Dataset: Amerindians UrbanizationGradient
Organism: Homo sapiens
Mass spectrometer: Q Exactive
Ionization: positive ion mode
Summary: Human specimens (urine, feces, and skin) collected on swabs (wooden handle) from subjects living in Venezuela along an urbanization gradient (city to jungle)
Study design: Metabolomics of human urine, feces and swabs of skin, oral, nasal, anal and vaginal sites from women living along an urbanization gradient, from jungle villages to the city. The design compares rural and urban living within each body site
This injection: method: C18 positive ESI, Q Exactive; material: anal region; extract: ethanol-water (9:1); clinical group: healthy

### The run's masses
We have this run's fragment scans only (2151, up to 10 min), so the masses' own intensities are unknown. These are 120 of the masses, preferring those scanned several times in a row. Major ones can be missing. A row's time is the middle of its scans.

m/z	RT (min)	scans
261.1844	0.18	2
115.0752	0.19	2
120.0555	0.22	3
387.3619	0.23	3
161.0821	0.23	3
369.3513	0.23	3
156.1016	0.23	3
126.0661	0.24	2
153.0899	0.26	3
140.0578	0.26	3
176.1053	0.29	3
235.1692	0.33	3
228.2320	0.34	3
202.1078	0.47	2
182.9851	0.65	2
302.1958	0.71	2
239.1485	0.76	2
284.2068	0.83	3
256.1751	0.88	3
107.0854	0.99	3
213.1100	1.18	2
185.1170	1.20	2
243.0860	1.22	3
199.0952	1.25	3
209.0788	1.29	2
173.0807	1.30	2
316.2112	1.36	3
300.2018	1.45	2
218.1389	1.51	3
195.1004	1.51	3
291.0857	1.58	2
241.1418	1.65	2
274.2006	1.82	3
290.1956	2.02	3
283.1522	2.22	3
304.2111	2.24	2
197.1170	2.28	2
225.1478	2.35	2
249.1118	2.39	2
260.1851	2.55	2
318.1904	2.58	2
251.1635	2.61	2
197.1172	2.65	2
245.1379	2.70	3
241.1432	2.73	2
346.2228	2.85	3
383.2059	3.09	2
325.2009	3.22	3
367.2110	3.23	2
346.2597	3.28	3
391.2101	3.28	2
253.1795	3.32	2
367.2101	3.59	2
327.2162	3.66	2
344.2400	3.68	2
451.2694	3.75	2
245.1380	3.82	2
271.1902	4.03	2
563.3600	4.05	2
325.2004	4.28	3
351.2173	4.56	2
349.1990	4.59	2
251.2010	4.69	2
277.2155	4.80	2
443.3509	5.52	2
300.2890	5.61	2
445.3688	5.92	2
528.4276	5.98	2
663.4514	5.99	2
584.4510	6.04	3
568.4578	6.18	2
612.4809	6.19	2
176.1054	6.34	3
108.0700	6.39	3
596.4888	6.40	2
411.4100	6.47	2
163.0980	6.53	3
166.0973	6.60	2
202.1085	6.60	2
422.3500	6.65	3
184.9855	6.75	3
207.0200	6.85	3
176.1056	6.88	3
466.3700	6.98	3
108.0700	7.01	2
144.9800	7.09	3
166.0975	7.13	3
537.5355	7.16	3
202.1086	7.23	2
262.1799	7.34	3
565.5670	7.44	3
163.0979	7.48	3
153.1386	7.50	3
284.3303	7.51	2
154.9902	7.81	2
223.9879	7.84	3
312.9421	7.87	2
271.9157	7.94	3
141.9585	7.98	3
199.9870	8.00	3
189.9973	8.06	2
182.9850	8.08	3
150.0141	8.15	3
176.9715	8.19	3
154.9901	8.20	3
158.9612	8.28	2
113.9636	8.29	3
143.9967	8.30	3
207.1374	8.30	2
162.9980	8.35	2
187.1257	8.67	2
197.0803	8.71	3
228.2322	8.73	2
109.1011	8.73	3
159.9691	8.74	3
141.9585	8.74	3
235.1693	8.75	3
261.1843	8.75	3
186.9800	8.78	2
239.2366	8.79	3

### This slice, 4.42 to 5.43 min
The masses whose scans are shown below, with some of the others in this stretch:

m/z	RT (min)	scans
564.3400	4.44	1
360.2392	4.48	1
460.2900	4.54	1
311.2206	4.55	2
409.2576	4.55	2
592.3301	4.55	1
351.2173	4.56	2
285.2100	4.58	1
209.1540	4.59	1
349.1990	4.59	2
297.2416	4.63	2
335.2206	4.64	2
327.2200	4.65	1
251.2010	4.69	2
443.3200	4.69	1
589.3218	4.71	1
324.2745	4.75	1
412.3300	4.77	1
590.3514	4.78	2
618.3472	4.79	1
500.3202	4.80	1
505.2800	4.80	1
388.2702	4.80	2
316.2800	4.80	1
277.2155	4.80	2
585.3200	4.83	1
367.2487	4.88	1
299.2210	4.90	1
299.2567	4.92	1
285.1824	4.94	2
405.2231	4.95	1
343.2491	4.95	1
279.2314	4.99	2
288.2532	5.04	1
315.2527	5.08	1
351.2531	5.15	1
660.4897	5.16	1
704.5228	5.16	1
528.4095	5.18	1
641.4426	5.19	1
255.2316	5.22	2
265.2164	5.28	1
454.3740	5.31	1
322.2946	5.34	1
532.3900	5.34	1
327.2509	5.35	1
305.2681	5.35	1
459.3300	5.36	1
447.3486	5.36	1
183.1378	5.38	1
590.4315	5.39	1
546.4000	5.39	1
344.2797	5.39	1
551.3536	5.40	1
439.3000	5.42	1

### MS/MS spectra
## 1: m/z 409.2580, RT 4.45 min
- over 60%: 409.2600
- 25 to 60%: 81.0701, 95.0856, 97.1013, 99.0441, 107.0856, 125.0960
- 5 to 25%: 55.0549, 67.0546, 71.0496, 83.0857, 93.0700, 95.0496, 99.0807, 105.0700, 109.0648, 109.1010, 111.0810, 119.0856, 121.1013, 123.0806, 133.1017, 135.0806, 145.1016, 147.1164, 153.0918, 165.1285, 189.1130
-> Tentative formulas, best first: C23H37O6+, score 0.85. Under C23H37O6+: assigned product ions: 189.1130 C9H17O4+, 153.0918 C9H13O2+, 147.1164 C11H15+, 145.1016 C11H13+, 119.0856 C9H11+, 111.0810 C7H11O+, 109.1010 C8H13+, 109.0648 C7H9O+, 107.0856 C8H11+, 105.0700 C8H9+, 99.0807 C6H11O+, 99.0441 C5H7O2+, 97.1013 C7H13+, 95.0856 C7H11+, 95.0496 C6H7O+, 93.0700 C7H9+, 83.0857 C6H11+, 81.0701 C6H9+, 71.0496 C4H7O+, 67.0546 C5H7+, 55.0549 C4H7+. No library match.

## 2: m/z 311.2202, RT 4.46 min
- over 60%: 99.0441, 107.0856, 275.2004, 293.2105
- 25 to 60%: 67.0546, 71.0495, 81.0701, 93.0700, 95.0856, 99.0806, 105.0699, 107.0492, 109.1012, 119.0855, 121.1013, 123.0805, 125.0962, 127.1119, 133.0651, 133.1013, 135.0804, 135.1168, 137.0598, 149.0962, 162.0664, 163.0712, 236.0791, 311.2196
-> [M+H-H2O]+ of C18H32O5. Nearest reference: FA 18:2;O3; the fit is partial. Only the carbons, unsaturation and extra oxygens of the chain are known. Class: fatty acid.
Peaks:
  67.0546 = C5H7+
  81.0701 = C6H9+
  93.0700 = C7H9+
  95.0856 = C7H11+
  105.0699 = C8H9+
  107.0856 = C8H11+
  109.1012 = C8H13+
  119.0855 = C9H11+
  135.1168 = C10H15+
  149.0962 = C10H13O+
  275.2004 = C18H27O2+ loss of 2 H2O
  293.2105 = C18H29O3+ loss of H2O
  311.2196 = C18H31O4+ precursor

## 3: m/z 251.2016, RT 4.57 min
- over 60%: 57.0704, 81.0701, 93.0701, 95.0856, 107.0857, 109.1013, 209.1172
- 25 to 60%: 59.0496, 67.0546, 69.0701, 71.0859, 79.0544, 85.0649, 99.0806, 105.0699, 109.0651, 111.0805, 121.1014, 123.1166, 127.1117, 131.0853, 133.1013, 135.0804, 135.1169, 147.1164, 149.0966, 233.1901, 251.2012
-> Ion formula C16H27O2+; adduct and structure open.
Peaks:
  57.0704 = C4H9+
  59.0496 = C3H7O+
  67.0546 = C5H7+
  69.0701 = C5H9+
  71.0859 = C5H11+
  79.0544 = C6H7+
  81.0701 = C6H9+
  85.0649 = C5H9O+
  93.0701 = C7H9+
  95.0856 = C7H11+
  99.0806 = C6H11O+
  105.0699 = C8H9+
  107.0857 = C8H11+
  109.0651 = C7H9O+
  109.1013 = C8H13+
  111.0805 = C7H11O+
  123.1166 = C9H15+
  127.1117 = C8H15O+
  131.0853 = C10H11+
  135.1169 = C10H15+
  147.1164 = C11H15+
  149.0966 = C10H13O+
  233.1901 = C16H25O+ loss of H2O
  251.2012 = C16H27O2+ precursor

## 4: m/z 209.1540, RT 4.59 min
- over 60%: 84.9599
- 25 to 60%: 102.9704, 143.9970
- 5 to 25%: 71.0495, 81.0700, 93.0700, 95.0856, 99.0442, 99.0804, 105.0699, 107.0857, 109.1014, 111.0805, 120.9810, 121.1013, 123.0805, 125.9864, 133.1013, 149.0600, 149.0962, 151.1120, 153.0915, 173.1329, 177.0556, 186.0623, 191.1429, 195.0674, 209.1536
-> Likely formula C13H20O2 ([M+H]+, ion C13H21O2+). Some main peaks are unassigned, so the spectrum may be mixed.

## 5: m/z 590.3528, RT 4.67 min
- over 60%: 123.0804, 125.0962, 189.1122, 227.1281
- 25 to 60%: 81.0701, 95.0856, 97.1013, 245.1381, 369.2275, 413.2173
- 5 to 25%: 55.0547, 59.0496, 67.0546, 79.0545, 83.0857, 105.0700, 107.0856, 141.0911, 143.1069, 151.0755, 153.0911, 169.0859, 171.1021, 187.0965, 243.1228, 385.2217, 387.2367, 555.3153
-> Best ion formula, uncertain: C29H52NO11+.
Peaks:
  55.0547 = C4H7+
  59.0496 = C3H7O+
  67.0546 = C5H7+
  79.0545 = C6H7+
  81.0701 = C6H9+
  83.0857 = C6H11+
  95.0856 = C7H11+
  97.1013 = C7H13+
  105.0700 = C8H9+
  107.0856 = C8H11+
  141.0911 = C8H13O2+
  143.1069 = C8H15O2+
  151.0755 = C9H11O2+
  153.0911 = C9H13O2+
  169.0859 = C9H13O3+
  171.1021 = C9H15O3+
  187.0965 = C9H15O4+
  189.1122 = C9H17O4+
  227.1281 = C12H19O4+
  243.1228 = C12H19O5+
  245.1381 = C12H21O5+
  369.2275 = C20H33O6+
  385.2217 = C20H33O7+
  387.2367 = C20H35O7+
  413.2173 = C21H33O8+
  555.3153 = C29H47O10+ loss of H2O + NH3

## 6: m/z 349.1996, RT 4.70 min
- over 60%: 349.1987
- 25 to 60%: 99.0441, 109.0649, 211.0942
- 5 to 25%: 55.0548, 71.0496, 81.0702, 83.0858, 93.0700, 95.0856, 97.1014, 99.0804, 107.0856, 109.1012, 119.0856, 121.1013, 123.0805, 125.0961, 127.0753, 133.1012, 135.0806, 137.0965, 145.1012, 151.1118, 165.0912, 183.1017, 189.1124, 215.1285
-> Small ions: 151.1118 C10H15O+, 145.1012 C11H13+, 137.0965 C9H13O+, 119.0856 C9H11+, 109.1012 C8H13+, 109.0649 C7H9O+, 107.0856 C8H11+, 99.0441 C5H7O2+, 97.1014 C7H13+, 95.0856 C7H11+, 93.0700 C7H9+, 83.0858 C6H11+, 81.0702 C6H9+, 71.0496 C4H7O+, 55.0548 C4H7+. Formula: undetermined. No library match.

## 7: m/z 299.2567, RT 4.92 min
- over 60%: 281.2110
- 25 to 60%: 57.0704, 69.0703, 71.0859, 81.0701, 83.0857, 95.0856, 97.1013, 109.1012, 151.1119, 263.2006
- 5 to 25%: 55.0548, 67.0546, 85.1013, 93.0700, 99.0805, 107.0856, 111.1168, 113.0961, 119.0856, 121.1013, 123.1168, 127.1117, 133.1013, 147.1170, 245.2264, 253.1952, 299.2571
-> Likely formula C18H34O3 ([M+H]+, ion C18H35O3+).
Peaks:
  55.0548 = C4H7+
  57.0704 = C4H9+
  67.0546 = C5H7+
  69.0703 = C5H9+
  71.0859 = C5H11+
  81.0701 = C6H9+
  83.0857 = C6H11+
  85.1013 = C6H13+
  93.0700 = C7H9+
  95.0856 = C7H11+
  97.1013 = C7H13+
  99.0805 = C6H11O+
  107.0856 = C8H11+
  109.1012 = C8H13+
  111.1168 = C8H15+
  113.0961 = C7H13O+
  119.0856 = C9H11+
  123.1168 = C9H15+
  127.1117 = C8H15O+
  147.1170 = C11H15+
  151.1119 = C10H15O+
  245.2264 = C18H29+ loss of 3 H2O
  299.2571 = C18H35O3+ precursor

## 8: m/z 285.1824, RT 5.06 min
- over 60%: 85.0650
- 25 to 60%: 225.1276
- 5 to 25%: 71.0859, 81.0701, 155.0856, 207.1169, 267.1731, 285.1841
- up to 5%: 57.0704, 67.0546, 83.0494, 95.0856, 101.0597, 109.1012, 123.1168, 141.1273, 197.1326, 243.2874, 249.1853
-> Best ion formula, uncertain: C19H25O2+.
Peaks:
  57.0704 = C4H9+
  71.0859 = C5H11+
  81.0701 = C6H9+
  85.0650 = C5H9O+
  95.0856 = C7H11+
  101.0597 = C5H9O2+
  155.0856 = C12H11+
  207.1169 = C16H15+
  225.1276 = C16H17O+ loss of C3H8O
  267.1731 = C19H23O+ loss of H2O
  285.1841 = C19H25O2+ precursor

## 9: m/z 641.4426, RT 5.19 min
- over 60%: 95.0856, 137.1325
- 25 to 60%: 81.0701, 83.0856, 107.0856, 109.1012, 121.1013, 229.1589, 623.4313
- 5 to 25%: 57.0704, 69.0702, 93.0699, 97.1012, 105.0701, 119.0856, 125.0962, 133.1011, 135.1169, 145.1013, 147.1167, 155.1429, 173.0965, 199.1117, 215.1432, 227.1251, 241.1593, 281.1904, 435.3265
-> Best ion formula, uncertain: C39H61O7+. Another ion of the same compound would help confirm this.
Peaks:
  57.0704 = C4H9+
  69.0702 = C5H9+
  81.0701 = C6H9+
  83.0856 = C6H11+
  93.0699 = C7H9+
  95.0856 = C7H11+
  97.1012 = C7H13+
  105.0701 = C8H9+
  107.0856 = C8H11+
  109.1012 = C8H13+
  119.0856 = C9H11+
  135.1169 = C10H15+
  137.1325 = C10H17+
  145.1013 = C11H13+
  147.1167 = C11H15+
  155.1429 = C10H19O+
  173.0965 = C12H13O+
  199.1117 = C14H15O+
  215.1432 = C15H19O+
  229.1589 = C16H21O+
  241.1593 = C17H21O+
  281.1904 = C20H25O+
  435.3265 = C30H43O2+
  623.4313 = C39H59O6+ loss of H2O

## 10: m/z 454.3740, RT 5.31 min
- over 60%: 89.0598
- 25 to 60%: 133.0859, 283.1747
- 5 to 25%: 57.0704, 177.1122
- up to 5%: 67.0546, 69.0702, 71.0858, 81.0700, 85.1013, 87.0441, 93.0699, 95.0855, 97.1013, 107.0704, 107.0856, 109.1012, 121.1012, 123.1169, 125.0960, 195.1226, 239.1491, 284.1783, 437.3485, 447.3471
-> Tentatively CCCCCCCCCCCOCCOCCOCCOCCOCCOCCO or a related isomer (C23H48O7, [M+NH4]+).
Peaks:
  57.0704 = C4H9+
  71.0858 = C5H11+
  89.0598 = C4H9O2+
  95.0855 = C7H11+
  109.1012 = C8H13+
  177.1122 = C8H17O4+
  283.1747 = C12H27O7+

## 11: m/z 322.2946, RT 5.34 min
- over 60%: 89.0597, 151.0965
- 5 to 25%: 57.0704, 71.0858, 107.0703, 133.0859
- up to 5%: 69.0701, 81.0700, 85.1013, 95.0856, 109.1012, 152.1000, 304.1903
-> Likely 2-[2-(2-undecoxyethoxy)ethoxy]ethanol, CCCCCCCCCCCOCCOCCOCCO or a close isomer (C17H36O4, [M+NH4]+). Class: Organooxygen compounds.
Peaks:
  57.0704 = C4H9+
  71.0858 = C5H11+
  85.1013 = C6H13+
  107.0703 = C4H11O3+
  151.0965 = C6H15O4+

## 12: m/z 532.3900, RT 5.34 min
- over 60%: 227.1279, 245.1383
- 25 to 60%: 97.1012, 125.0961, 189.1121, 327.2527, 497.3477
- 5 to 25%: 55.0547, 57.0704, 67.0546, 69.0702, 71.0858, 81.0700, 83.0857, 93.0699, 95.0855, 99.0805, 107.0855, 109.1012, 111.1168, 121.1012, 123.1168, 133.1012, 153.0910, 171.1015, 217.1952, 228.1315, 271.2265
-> Small ions: 123.1168 C9H15+, 111.1168 C8H15+, 109.1012 C8H13+, 107.0855 C8H11+, 99.0805 C6H11O+, 97.1012 C7H13+, 95.0855 C7H11+, 93.0699 C7H9+, 83.0857 C6H11+, 81.0700 C6H9+, 71.0858 C5H11+, 69.0702 C5H9+, 67.0546 C5H7+, 57.0704 C4H9+, 55.0547 C4H7+. Formula: undetermined. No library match.

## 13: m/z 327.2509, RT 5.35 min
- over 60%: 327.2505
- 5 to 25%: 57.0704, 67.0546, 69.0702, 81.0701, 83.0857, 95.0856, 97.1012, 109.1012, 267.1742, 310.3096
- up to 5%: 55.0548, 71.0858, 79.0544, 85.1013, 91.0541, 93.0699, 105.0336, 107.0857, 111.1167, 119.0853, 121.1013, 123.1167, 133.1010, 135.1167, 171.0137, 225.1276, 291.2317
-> Elutes with scan 11, and the two masses fit one molecule, C17H36O4, as [M+NH4]+ there and [M+Na]+ here. From this scan alone: Small ions: 135.1167 C10H15+, 123.1167 C9H15+, 119.0853 C9H11+, 111.1167 C8H15+, 109.1012 C8H13+, 107.0857 C8H11+, 97.1012 C7H13+, 95.0856 C7H11+, 93.0699 C7H9+, 91.0541 C7H7+, 85.1013 C6H13+, 83.0857 C6H11+, 81.0701 C6H9+, 79.0544 C6H7+, 71.0858 C5H11+, 69.0702 C5H9+, 67.0546 C5H7+, 57.0704 C4H9+, 55.0548 C4H7+. Formula: undetermined. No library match.

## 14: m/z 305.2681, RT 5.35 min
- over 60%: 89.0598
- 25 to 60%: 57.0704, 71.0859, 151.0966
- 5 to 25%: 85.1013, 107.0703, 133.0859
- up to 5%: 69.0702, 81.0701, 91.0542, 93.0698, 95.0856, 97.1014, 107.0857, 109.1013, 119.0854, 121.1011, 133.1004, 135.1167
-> Elutes with scan 11, and the two masses fit one molecule, C17H36O4, as [M+NH4]+ there and [M+H]+ here. Tentatively 2-[2-(2-undecoxyethoxy)ethoxy]ethanol, CCCCCCCCCCCOCCOCCOCCO or a related isomer (C17H36O4, [M+H]+). Class: Organooxygen compounds.
Peaks:
  57.0704 = C4H9+
  71.0859 = C5H11+
  85.1013 = C6H13+
  91.0542 = C7H7+
  107.0703 = C4H11O3+
  151.0966 = C6H15O4+

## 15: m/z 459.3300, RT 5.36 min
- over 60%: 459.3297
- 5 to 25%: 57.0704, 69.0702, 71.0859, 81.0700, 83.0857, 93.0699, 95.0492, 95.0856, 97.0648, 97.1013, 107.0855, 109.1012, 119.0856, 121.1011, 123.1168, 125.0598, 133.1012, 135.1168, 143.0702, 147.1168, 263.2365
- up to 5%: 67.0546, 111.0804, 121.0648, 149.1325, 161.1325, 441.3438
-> Elutes with scan 10, and together they fit one molecule, C23H48O7, as [M+NH4]+ there and [M+Na]+ here. That would make the ion C23H48NaO7+.
Peaks:
  57.0704 = C4H9+
  67.0546 = C5H7+
  69.0702 = C5H9+
  71.0859 = C5H11+
  81.0700 = C6H9+
  83.0857 = C6H11+
  93.0699 = C7H9+
  95.0492 = C6H7O+
  95.0856 = C7H11+
  97.0648 = C6H9O+
  97.1013 = C7H13+
  107.0855 = C8H11+
  109.1012 = C8H13+
  111.0804 = C7H11O+
  119.0856 = C9H11+
  121.0648 = C8H9O+
  123.1168 = C9H15+
  125.0598 = C7H9O2+
  135.1168 = C10H15+
  143.0702 = C7H11O3+
  147.1168 = C11H15+
  149.1325 = C11H17+
  161.1325 = C12H17+
  459.3297 = C23H48NaO7+ precursor

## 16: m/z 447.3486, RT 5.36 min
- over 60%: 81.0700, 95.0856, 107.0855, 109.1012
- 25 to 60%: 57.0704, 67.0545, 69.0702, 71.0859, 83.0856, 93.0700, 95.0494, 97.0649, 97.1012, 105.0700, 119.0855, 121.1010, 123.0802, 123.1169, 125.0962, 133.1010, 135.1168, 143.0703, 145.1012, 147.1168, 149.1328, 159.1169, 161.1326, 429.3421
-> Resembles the [M+H]+ spectrum of Ergosterol peroxide (CC(C)C(C)C=CC(C)C1CCC2C1(C)CCC1C23C=CC2(CC(O)CCC12C)OO3, m/z 429.3363); the precursor differs by +H2O. Ion formula C28H47O4+. The link is tentative.
Peaks:
  57.0704 = C4H9+
  67.0545 = C5H7+
  69.0702 = C5H9+
  81.0700 = C6H9+
  83.0856 = C6H11+
  93.0700 = C7H9+
  95.0856 = C7H11+
  97.0649 = C6H9O+
  97.1012 = C7H13+
  105.0700 = C8H9+
  107.0855 = C8H11+
  109.1012 = C8H13+
  119.0855 = C9H11+
  123.1169 = C9H15+
  135.1168 = C10H15+
  145.1012 = C11H13+
  147.1168 = C11H15+
  149.1328 = C11H17+
  159.1169 = C12H15+
  161.1326 = C12H17+

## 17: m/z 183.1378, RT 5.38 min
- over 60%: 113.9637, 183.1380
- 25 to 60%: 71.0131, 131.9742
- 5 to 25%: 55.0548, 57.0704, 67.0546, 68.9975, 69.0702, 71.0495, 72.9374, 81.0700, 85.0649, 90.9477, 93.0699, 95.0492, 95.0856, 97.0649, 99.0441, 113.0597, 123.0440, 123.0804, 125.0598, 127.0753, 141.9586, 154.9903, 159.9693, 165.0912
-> Likely formula C11H18O2 ([M+H]+, ion C11H19O2+).
Peaks:
  55.0548 = C4H7+
  57.0704 = C4H9+
  67.0546 = C5H7+
  68.9975 = C3HO2+
  69.0702 = C5H9+
  71.0131 = C3H3O2+
  71.0495 = C4H7O+
  81.0700 = C6H9+
  85.0649 = C5H9O+ loss of C6H10O
  93.0699 = C7H9+ loss of C4H10O2
  95.0492 = C6H7O+ loss of C5H12O
  95.0856 = C7H11+ loss of C4H8O2
  97.0649 = C6H9O+ loss of C5H10O
  99.0441 = C5H7O2+ loss of C6H12
  113.0597 = C6H9O2+ loss of C5H10
  125.0598 = C7H9O2+ loss of C4H10
  127.0753 = C7H11O2+ loss of C4H8
  183.1380 = C11H19O2+ precursor

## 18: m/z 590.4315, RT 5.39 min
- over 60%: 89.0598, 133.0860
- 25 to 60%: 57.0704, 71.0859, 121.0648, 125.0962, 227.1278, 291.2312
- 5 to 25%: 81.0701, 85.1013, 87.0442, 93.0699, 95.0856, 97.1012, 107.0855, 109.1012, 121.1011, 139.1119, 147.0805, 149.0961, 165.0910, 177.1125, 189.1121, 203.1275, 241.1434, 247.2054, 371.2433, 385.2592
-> Small ions: 139.1119 C9H15O+, 121.0648 C8H9O+, 109.1012 C8H13+, 107.0855 C8H11+, 97.1012 C7H13+, 95.0856 C7H11+, 93.0699 C7H9+, 89.0598 C4H9O2+, 87.0442 C4H7O2+, 85.1013 C6H13+, 81.0701 C6H9+, 71.0859 C5H11+, 57.0704 C4H9+. Possible markers: 89.0598 (polyethylene glycol unit). Formula: undetermined. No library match.

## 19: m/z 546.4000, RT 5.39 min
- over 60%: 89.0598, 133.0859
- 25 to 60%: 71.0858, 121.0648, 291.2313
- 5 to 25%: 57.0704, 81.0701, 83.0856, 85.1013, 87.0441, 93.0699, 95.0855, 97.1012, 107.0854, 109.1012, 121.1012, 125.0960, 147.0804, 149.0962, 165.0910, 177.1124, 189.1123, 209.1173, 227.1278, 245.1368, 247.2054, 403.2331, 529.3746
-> Tentatively CCCCCCCCCc1ccc(OCCOCCOCCOCCOCCOCCOCCO)cc1 (C29H52O8, [M+NH4]+). Class: Phenol ethers.
Peaks:
  57.0704 = C4H9+
  71.0858 = C5H11+
  81.0701 = C6H9+
  83.0856 = C6H11+
  85.1013 = C6H13+
  87.0441 = C4H7O2+
  93.0699 = C7H9+
  95.0855 = C7H11+
  97.1012 = C7H13+
  107.0854 = C8H11+
  109.1012 = C8H13+
  121.0648 = C8H9O+
  147.0804 = C10H11O+
  149.0962 = C10H13O+
  165.0910 = C10H13O2+
  189.1123 = C9H17O4+
  209.1173 = C12H17O3+
  227.1278 = C12H19O4+
  247.2054 = C17H27O+
  291.2313 = C19H31O2+
  403.2331 = C20H35O8+
  529.3746 = C29H53O8+ loss of NH3
Structure candidates for C29H52O8 [M+NH4]+, most likely first:
  52% CCCCCCCCCc1ccc(OCCOCCOCCOCCOCCOCCOCCO)cc1
  9% CCCCCCC(C)(C)c1ccc(OCCOCCOCCOCCOCCOCCOCCO)cc1
  4% CCC(C)CCC(CC)c1ccc(OCCOCCOCCOCCOCCOCCOCCO)cc1
  35% other

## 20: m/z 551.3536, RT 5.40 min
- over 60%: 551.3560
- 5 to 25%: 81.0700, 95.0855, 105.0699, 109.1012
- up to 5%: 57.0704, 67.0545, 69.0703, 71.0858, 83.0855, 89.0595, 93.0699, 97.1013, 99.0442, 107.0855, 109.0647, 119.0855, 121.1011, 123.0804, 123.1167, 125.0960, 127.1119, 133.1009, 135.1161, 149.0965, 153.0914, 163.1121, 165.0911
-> Elutes with scan 19, and together they fit one molecule, C29H52O8, as [M+NH4]+ there and [M+Na]+ here. The ion is then C29H52NaO8+.
Peaks:
  57.0704 = C4H9+
  67.0545 = C5H7+
  69.0703 = C5H9+
  71.0858 = C5H11+
  81.0700 = C6H9+
  83.0855 = C6H11+
  93.0699 = C7H9+
  95.0855 = C7H11+
  97.1013 = C7H13+
  99.0442 = C5H7O2+
  105.0699 = C8H9+
  107.0855 = C8H11+
  109.0647 = C7H9O+
  109.1012 = C8H13+
  119.0855 = C9H11+
  123.1167 = C9H15+
  127.1119 = C8H15O+
  135.1161 = C10H15+
  149.0965 = C10H13O+
  153.0914 = C9H13O2+
  163.1121 = C11H15O+
  165.0911 = C10H13O2+
  551.3560 = C29H52NaO8+ precursor

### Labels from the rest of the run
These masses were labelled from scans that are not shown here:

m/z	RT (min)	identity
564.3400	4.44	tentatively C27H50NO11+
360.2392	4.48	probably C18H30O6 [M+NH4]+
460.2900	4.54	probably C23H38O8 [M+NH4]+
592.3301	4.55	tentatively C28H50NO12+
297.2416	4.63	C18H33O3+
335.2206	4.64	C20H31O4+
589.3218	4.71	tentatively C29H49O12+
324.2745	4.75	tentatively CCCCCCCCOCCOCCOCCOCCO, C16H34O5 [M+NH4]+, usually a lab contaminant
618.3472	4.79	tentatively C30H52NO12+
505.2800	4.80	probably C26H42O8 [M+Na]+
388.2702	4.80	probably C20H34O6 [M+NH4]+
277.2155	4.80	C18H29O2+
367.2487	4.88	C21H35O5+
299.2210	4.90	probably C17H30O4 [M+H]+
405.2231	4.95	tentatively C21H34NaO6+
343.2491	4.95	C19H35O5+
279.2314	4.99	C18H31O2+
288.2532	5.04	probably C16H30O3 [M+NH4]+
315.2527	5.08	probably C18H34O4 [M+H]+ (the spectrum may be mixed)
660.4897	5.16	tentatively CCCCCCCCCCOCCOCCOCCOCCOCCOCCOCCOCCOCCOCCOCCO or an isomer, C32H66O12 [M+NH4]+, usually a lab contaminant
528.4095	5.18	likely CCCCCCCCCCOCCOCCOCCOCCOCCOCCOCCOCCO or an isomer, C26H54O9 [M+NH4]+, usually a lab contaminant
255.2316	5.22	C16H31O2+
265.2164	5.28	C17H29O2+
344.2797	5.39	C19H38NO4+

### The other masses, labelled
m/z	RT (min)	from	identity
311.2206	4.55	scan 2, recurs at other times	tentatively FA 18:2;O3 or an isomer, C18H32O5 [M+H-H2O]+ (perhaps background, or a peak's tail)
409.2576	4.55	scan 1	unknown
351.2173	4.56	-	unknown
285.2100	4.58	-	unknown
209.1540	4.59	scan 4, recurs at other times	probably C13H20O2 [M+H]+ (the spectrum may be mixed) (perhaps background, or a peak's tail)
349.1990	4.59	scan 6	unknown
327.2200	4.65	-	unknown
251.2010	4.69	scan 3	C16H27O2+
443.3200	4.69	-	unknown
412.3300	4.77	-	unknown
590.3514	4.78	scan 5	tentatively C29H52NO11+
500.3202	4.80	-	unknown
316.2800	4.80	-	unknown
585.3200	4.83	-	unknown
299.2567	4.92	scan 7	probably C18H34O3 [M+H]+
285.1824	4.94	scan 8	tentatively C19H25O2+
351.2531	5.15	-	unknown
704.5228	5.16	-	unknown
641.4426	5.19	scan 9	tentatively C39H61O7+
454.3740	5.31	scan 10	tentatively CCCCCCCCCCCOCCOCCOCCOCCOCCOCCO or an isomer, C23H48O7 [M+NH4]+, usually a lab contaminant
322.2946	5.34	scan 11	likely 2-[2-(2-undecoxyethoxy)ethoxy]ethanol or an isomer, C17H36O4 [M+NH4]+, usually a lab contaminant
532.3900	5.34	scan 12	unknown
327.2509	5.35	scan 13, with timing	probably [M+Na]+ of the molecule that gives 322.2946 (likely 2-[2-(2-undecoxyethoxy)ethoxy]ethanol or an isomer), usually a lab contaminant
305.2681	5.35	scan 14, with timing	probably [M+H]+ of the molecule that gives 322.2946 (likely 2-[2-(2-undecoxyethoxy)ethoxy]ethanol or an isomer), usually a lab contaminant
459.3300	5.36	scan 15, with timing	probably [M+Na]+ of the molecule that gives 454.3740 (tentatively CCCCCCCCCCCOCCOCCOCCOCCOCCOCCO or an isomer), usually a lab contaminant
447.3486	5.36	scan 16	C28H47O4+
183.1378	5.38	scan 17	probably C11H18O2 [M+H]+
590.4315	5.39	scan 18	unknown
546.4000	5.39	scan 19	tentatively CCCCCCCCCc1ccc(OCCOCCOCCOCCOCCOCCOCCO)cc1, C29H52O8 [M+NH4]+, usually a lab contaminant
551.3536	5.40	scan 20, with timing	probably [M+Na]+ of the molecule that gives 546.4000 (tentatively CCCCCCCCCc1ccc(OCCOCCOCCOCCOCCOCCOCCO)cc1), usually a lab contaminant
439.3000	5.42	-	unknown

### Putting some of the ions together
- At 5.31 min, 2 masses probably come from one molecule, tentatively CCCCCCCCCCCOCCOCCOCCOCCOCCOCCO or an isomer (C23H48O7), usually a lab contaminant: 454.3740 [M+NH4]+ and 459.3300 [M+Na]+.
- At 5.34 min, 3 masses probably come from one molecule, likely 2-[2-(2-undecoxyethoxy)ethoxy]ethanol or an isomer (C17H36O4), usually a lab contaminant: 322.2946 [M+NH4]+, 305.2681 [M+H]+ and 327.2509 [M+Na]+.
- At 5.39 min, 2 masses probably come from one molecule, tentatively CCCCCCCCCc1ccc(OCCOCCOCCOCCOCCOCCOCCO)cc1 (C29H52O8), usually a lab contaminant: 546.4000 [M+NH4]+ and 551.3536 [M+Na]+.